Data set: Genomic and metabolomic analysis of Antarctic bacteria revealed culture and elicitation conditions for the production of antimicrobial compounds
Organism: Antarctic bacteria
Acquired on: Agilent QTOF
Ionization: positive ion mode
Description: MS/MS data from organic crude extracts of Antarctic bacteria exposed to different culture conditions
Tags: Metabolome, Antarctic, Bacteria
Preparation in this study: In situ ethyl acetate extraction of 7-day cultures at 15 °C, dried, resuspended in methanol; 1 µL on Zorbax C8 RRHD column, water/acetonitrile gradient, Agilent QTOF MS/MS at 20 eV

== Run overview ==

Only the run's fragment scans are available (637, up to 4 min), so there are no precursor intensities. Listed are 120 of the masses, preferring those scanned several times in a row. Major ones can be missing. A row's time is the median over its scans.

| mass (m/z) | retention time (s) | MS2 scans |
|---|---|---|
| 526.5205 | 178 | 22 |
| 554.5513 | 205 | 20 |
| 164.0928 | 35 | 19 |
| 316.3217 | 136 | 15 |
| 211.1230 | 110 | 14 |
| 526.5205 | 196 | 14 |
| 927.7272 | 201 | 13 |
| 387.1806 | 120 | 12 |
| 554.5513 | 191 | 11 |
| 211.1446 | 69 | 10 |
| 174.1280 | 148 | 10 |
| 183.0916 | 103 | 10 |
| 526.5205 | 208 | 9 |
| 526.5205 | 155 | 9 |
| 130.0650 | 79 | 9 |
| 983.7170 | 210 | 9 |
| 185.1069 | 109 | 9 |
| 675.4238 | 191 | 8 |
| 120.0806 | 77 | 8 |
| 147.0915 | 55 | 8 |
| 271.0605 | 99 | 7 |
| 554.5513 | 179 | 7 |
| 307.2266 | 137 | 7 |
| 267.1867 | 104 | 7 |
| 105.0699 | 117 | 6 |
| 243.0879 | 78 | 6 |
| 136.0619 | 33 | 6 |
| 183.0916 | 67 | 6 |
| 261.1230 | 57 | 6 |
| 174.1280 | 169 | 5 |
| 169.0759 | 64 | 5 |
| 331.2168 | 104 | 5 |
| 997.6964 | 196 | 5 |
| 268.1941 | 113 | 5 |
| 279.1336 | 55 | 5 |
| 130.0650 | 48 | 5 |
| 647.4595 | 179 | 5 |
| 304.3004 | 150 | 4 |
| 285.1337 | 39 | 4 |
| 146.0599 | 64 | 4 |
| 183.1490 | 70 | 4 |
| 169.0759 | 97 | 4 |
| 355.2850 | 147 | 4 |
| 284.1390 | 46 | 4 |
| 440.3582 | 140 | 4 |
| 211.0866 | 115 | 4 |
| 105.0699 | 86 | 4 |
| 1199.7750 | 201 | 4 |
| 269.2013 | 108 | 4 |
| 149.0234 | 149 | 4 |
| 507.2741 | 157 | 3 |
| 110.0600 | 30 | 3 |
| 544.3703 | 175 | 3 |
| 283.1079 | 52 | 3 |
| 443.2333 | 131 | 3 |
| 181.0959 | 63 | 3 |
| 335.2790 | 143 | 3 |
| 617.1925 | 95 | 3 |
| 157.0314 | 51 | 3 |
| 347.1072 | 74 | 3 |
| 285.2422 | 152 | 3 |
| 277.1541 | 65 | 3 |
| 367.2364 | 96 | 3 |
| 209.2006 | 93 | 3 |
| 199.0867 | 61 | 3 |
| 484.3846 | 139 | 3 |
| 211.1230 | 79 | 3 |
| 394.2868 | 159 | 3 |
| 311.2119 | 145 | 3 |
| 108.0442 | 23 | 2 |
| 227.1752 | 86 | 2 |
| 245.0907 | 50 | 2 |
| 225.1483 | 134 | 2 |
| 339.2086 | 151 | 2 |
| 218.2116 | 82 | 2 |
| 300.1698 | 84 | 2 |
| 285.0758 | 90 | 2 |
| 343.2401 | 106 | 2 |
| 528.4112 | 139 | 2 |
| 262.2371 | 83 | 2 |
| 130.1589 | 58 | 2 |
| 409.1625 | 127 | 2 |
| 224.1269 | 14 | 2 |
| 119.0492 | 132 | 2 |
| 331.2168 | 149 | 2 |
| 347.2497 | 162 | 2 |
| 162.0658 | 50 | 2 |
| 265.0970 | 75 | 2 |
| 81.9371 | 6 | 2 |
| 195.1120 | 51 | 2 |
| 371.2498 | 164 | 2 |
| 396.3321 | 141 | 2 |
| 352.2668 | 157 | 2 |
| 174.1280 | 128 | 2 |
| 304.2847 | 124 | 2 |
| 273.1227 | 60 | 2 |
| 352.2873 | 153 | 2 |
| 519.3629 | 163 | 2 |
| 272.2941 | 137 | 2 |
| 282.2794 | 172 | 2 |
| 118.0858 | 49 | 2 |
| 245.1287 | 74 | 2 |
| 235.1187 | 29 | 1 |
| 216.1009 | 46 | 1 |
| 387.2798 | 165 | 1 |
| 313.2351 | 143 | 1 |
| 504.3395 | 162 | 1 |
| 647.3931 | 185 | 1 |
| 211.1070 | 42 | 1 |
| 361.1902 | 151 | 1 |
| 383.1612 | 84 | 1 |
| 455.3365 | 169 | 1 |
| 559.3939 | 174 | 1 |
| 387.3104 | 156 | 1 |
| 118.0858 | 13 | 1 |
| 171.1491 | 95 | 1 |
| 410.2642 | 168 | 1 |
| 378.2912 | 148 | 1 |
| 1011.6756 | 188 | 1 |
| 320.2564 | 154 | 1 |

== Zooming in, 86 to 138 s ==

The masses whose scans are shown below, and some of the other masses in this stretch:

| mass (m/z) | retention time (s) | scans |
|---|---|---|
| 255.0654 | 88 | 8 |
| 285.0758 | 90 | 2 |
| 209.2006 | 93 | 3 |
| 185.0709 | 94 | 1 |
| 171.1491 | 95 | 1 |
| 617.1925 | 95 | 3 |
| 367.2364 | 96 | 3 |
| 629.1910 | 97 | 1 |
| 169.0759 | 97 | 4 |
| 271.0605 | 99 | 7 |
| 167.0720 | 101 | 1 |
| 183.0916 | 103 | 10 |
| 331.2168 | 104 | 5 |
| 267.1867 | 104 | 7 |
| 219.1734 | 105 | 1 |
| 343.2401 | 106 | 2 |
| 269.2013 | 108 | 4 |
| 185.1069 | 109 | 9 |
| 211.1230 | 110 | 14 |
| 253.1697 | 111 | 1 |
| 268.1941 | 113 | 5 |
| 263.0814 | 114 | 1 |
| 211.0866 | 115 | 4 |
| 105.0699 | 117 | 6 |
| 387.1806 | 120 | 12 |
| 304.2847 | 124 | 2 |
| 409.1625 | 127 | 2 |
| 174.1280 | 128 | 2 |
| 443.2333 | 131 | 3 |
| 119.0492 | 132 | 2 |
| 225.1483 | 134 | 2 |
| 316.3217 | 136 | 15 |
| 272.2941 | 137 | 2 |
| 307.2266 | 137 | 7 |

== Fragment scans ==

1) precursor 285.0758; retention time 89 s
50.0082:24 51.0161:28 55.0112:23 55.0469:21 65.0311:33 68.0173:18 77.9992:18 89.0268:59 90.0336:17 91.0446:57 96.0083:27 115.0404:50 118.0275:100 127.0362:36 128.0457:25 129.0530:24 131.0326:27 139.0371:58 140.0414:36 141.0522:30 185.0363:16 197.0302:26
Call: Composition C16H13O5+; not identified further. A better scan would help confirm this. Some main peaks are unassigned, so the spectrum may be mixed.

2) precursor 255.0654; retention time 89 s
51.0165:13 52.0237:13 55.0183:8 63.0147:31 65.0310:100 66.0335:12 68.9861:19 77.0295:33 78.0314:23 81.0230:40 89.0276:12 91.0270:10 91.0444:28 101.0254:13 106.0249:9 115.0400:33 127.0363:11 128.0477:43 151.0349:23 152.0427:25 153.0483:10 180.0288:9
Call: Tentative composition C15H11O4+. A better scan would help confirm this. Some main peaks are unassigned, so the spectrum may be mixed.

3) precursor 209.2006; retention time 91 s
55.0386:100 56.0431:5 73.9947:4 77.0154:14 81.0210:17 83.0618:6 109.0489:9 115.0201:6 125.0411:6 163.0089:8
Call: Tentative composition C13H25N2+. A better scan would help confirm this. Some main peaks are unassigned, so the spectrum may be mixed.

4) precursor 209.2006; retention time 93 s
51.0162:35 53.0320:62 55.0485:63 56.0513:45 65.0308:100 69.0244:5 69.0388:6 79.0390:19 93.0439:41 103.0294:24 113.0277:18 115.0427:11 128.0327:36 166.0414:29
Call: Tentative composition C13H25N2+. A better scan would help confirm this. Some main peaks are unassigned, so the spectrum may be mixed.

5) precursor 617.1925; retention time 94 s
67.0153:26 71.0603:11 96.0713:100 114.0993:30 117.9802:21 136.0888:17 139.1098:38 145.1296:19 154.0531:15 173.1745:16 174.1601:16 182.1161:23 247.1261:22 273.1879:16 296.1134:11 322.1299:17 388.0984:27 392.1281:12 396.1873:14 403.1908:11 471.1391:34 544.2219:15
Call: Mass differences fit C6H10O4 to 471.1391. Fragments with one fitting formula: 174.1601 C8H20N3O+, 173.1745 C8H21N4+, 71.0603 C3H7N2+.

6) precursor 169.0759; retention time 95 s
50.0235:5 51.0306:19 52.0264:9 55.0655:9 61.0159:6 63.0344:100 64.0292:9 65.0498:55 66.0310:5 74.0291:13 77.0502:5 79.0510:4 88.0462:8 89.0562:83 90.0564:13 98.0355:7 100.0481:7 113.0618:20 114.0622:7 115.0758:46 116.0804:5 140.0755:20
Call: Composition C11H9N2+; not identified further. A better scan would help confirm this. Some main peaks are unassigned, so the spectrum may be mixed.

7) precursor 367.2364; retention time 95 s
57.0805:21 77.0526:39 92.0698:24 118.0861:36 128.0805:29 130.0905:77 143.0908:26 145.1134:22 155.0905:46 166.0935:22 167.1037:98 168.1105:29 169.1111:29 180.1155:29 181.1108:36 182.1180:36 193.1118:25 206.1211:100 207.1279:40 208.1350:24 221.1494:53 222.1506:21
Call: Fragments with one fitting formula: 118.0861 C5H12NO2+, 92.0698 C3H10NO2+.

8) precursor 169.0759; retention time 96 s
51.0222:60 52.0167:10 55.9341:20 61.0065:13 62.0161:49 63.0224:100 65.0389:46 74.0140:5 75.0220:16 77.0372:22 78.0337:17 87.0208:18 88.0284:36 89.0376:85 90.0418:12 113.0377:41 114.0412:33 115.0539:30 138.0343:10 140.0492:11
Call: Tentatively Norharman, c1ccc2c(c1)[nH]c1cnccc12 (C11H8N2, [M+H]+).
Fragment ions:
  51.0222 = C4H3+
  52.0167 = C3H2N+
  63.0224 = C5H3+
  65.0389 = C5H5+
  77.0372 = C6H5+ (loss of C5H4N2)
  78.0337 = C5H4N+ (loss of C6H5N)
  89.0376 = C7H5+ (loss of C4H4N2)
  113.0377 = C9H5+ (loss of C2H4N2)
  115.0539 = C9H7+ (loss of C2H2N2)
  140.0492 = C10H6N+ (loss of CH3N)
Ranked candidates for C11H8N2 [M+H]+:
  Norharman, c1ccc2c(c1)[nH]c1cnccc12 0.52
  C1=Cc2c[nH]c3cccc(c23)C=N1 0.04
  none of these 0.44

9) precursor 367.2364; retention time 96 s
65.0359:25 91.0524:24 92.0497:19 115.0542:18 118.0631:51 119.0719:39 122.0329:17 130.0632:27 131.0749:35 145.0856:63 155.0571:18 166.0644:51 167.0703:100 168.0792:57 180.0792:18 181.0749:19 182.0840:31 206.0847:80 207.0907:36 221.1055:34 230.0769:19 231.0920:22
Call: Fragments with one fitting formula: 115.0542 C9H7+, 92.0497 C6H6N+.

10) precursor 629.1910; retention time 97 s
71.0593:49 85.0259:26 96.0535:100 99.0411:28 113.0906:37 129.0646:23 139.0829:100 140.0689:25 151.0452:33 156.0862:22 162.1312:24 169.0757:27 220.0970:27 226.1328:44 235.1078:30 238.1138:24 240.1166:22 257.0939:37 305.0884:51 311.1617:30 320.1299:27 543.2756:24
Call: Mass differences fit C12H20O10 to 305.0884. Fragments with one fitting formula: 71.0593 C3H7N2+.

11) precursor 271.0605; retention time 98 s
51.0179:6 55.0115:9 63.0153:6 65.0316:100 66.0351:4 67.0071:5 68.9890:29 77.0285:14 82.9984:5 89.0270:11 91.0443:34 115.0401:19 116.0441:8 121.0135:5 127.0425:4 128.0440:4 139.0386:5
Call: Composition C15H11O5+; not identified further. A better scan would help confirm this. Some main peaks are unassigned, so the spectrum may be mixed.

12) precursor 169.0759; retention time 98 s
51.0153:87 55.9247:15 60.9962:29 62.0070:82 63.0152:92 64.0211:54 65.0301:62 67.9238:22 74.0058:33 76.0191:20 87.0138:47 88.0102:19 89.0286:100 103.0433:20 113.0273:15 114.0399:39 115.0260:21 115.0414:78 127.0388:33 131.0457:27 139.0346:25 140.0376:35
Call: Composition C11H9N2+; not identified further. A better scan would help confirm this. Some main peaks are unassigned, so the spectrum may be mixed.

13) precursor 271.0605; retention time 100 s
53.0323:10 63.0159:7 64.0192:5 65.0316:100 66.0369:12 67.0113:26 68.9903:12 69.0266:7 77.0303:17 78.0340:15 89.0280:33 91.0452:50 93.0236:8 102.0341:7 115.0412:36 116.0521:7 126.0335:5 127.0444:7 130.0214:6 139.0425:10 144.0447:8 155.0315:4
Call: Tentative composition C15H11O5+. A better scan would help confirm this. Some main peaks are unassigned, so the spectrum may be mixed.

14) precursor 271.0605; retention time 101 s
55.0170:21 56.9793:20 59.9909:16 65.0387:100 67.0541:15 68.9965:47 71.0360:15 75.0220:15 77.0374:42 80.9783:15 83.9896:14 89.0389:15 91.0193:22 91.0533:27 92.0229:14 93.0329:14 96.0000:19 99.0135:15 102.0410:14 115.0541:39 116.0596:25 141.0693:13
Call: Tentative composition C15H11O5+.
Fragment ions:
  55.0170 = C3H3O+
  65.0387 = C5H5+
  68.9965 = C3HO2+
  77.0374 = C6H5+
  89.0389 = C7H5+
  91.0533 = C7H7+
  93.0329 = C6H5O+
  115.0541 = C9H7+
  141.0693 = C11H9+

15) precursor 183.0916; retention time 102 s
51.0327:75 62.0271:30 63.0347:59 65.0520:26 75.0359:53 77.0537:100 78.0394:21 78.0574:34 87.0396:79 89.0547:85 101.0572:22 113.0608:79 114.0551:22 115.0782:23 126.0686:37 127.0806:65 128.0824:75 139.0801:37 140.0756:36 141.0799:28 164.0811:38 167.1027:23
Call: Composition C12H11N2+; not identified further. A better scan would help confirm this. Some main peaks are unassigned, so the spectrum may be mixed.

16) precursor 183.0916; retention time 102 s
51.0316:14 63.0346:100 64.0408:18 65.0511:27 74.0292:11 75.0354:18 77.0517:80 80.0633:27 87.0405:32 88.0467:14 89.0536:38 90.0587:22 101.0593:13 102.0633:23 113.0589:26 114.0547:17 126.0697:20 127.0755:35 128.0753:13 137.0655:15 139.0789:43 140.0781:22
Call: Composition C12H11N2+; not identified further. A better scan would help confirm this. Some main peaks are unassigned, so the spectrum may be mixed.

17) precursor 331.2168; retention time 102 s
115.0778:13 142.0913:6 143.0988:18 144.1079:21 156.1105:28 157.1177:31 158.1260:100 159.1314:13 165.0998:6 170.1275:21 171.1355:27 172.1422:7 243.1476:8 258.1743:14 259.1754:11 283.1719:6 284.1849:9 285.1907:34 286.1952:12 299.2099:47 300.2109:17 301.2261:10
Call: Tentative composition C23H27N2+. A better scan would help confirm this. Some main peaks are unassigned, so the spectrum may be mixed.

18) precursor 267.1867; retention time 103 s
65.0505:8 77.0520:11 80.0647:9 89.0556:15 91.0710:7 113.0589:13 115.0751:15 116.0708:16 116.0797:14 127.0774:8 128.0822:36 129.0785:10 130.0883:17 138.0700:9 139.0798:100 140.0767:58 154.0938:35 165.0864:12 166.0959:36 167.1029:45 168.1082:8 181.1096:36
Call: Tentative composition C18H23N2+. A better scan would help confirm this. Some main peaks are unassigned, so the spectrum may be mixed.

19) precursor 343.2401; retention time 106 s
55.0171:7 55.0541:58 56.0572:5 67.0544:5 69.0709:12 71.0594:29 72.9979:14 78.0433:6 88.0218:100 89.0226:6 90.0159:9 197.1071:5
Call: Formula candidates: C18H35N2O2S+ 0.14. Fragments with one fitting formula: 71.0594 C3H7N2+, 69.0709 C5H9+, 55.0541 C4H7+, 55.0171 C3H3O+.

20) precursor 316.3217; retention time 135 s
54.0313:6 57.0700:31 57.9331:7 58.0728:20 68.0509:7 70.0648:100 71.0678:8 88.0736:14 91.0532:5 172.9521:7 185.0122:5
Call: Tentatively 2-[2-hydroxyethyl(pentadecyl)amino]ethanol, CCCCCCCCCCCCCCCN(CCO)CCO or a related isomer (C19H41NO2, [M+H]+). Class: Organonitrogen compounds. A better scan would help confirm this.
Fragment ions:
  57.0700 = C4H9+
  70.0648 = C4H8N+

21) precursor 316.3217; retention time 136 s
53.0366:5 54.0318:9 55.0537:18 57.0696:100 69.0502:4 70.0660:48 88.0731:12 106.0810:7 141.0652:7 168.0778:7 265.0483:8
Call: Composition C19H42NO2+; not identified further. A better scan would help confirm this.
Fragment ions:
  55.0537 = C4H7+
  57.0696 = C4H9+

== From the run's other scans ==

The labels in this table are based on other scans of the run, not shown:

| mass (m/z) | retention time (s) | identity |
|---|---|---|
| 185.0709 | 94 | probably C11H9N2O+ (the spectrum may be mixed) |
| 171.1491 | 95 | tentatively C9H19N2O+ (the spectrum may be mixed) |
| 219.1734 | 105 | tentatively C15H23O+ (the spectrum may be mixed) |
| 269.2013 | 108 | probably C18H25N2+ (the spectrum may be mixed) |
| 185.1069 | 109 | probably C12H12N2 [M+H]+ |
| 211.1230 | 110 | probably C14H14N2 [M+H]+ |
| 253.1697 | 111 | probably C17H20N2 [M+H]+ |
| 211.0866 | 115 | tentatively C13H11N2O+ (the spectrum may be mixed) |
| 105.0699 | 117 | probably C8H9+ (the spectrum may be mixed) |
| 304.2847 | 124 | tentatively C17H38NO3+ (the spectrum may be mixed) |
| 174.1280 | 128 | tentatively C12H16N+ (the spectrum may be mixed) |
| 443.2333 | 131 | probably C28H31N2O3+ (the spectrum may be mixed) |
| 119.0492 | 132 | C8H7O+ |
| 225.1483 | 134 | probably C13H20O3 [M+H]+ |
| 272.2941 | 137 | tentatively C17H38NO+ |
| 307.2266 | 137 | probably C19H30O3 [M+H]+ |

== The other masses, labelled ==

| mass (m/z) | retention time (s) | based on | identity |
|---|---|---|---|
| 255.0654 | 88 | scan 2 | tentatively C15H11O4+ (the spectrum may be mixed) |
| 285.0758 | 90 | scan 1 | probably C16H13O5+ (the spectrum may be mixed) |
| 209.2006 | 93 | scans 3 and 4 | tentatively C13H25N2+ (the spectrum may be mixed) |
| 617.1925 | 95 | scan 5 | not assigned |
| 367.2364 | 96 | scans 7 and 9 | not assigned |
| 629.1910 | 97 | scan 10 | not assigned |
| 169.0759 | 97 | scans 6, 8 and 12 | tentatively Norharman, C11H8N2 [M+H]+ |
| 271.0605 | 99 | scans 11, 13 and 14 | probably C15H11O5+ (the spectrum may be mixed) |
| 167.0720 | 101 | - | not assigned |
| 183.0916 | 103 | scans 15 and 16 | probably C12H11N2+ (the spectrum may be mixed) |
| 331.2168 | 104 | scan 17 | tentatively C23H27N2+ (the spectrum may be mixed) |
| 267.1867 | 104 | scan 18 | tentatively C18H23N2+ (the spectrum may be mixed) |
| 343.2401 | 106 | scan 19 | not assigned |
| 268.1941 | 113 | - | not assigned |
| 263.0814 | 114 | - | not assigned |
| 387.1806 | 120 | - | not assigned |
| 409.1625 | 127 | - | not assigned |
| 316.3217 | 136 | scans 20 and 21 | tentatively 2-[2-hydroxyethyl(pentadecyl)amino]ethanol or an isomer, C19H41NO2 [M+H]+, usually a lab contaminant |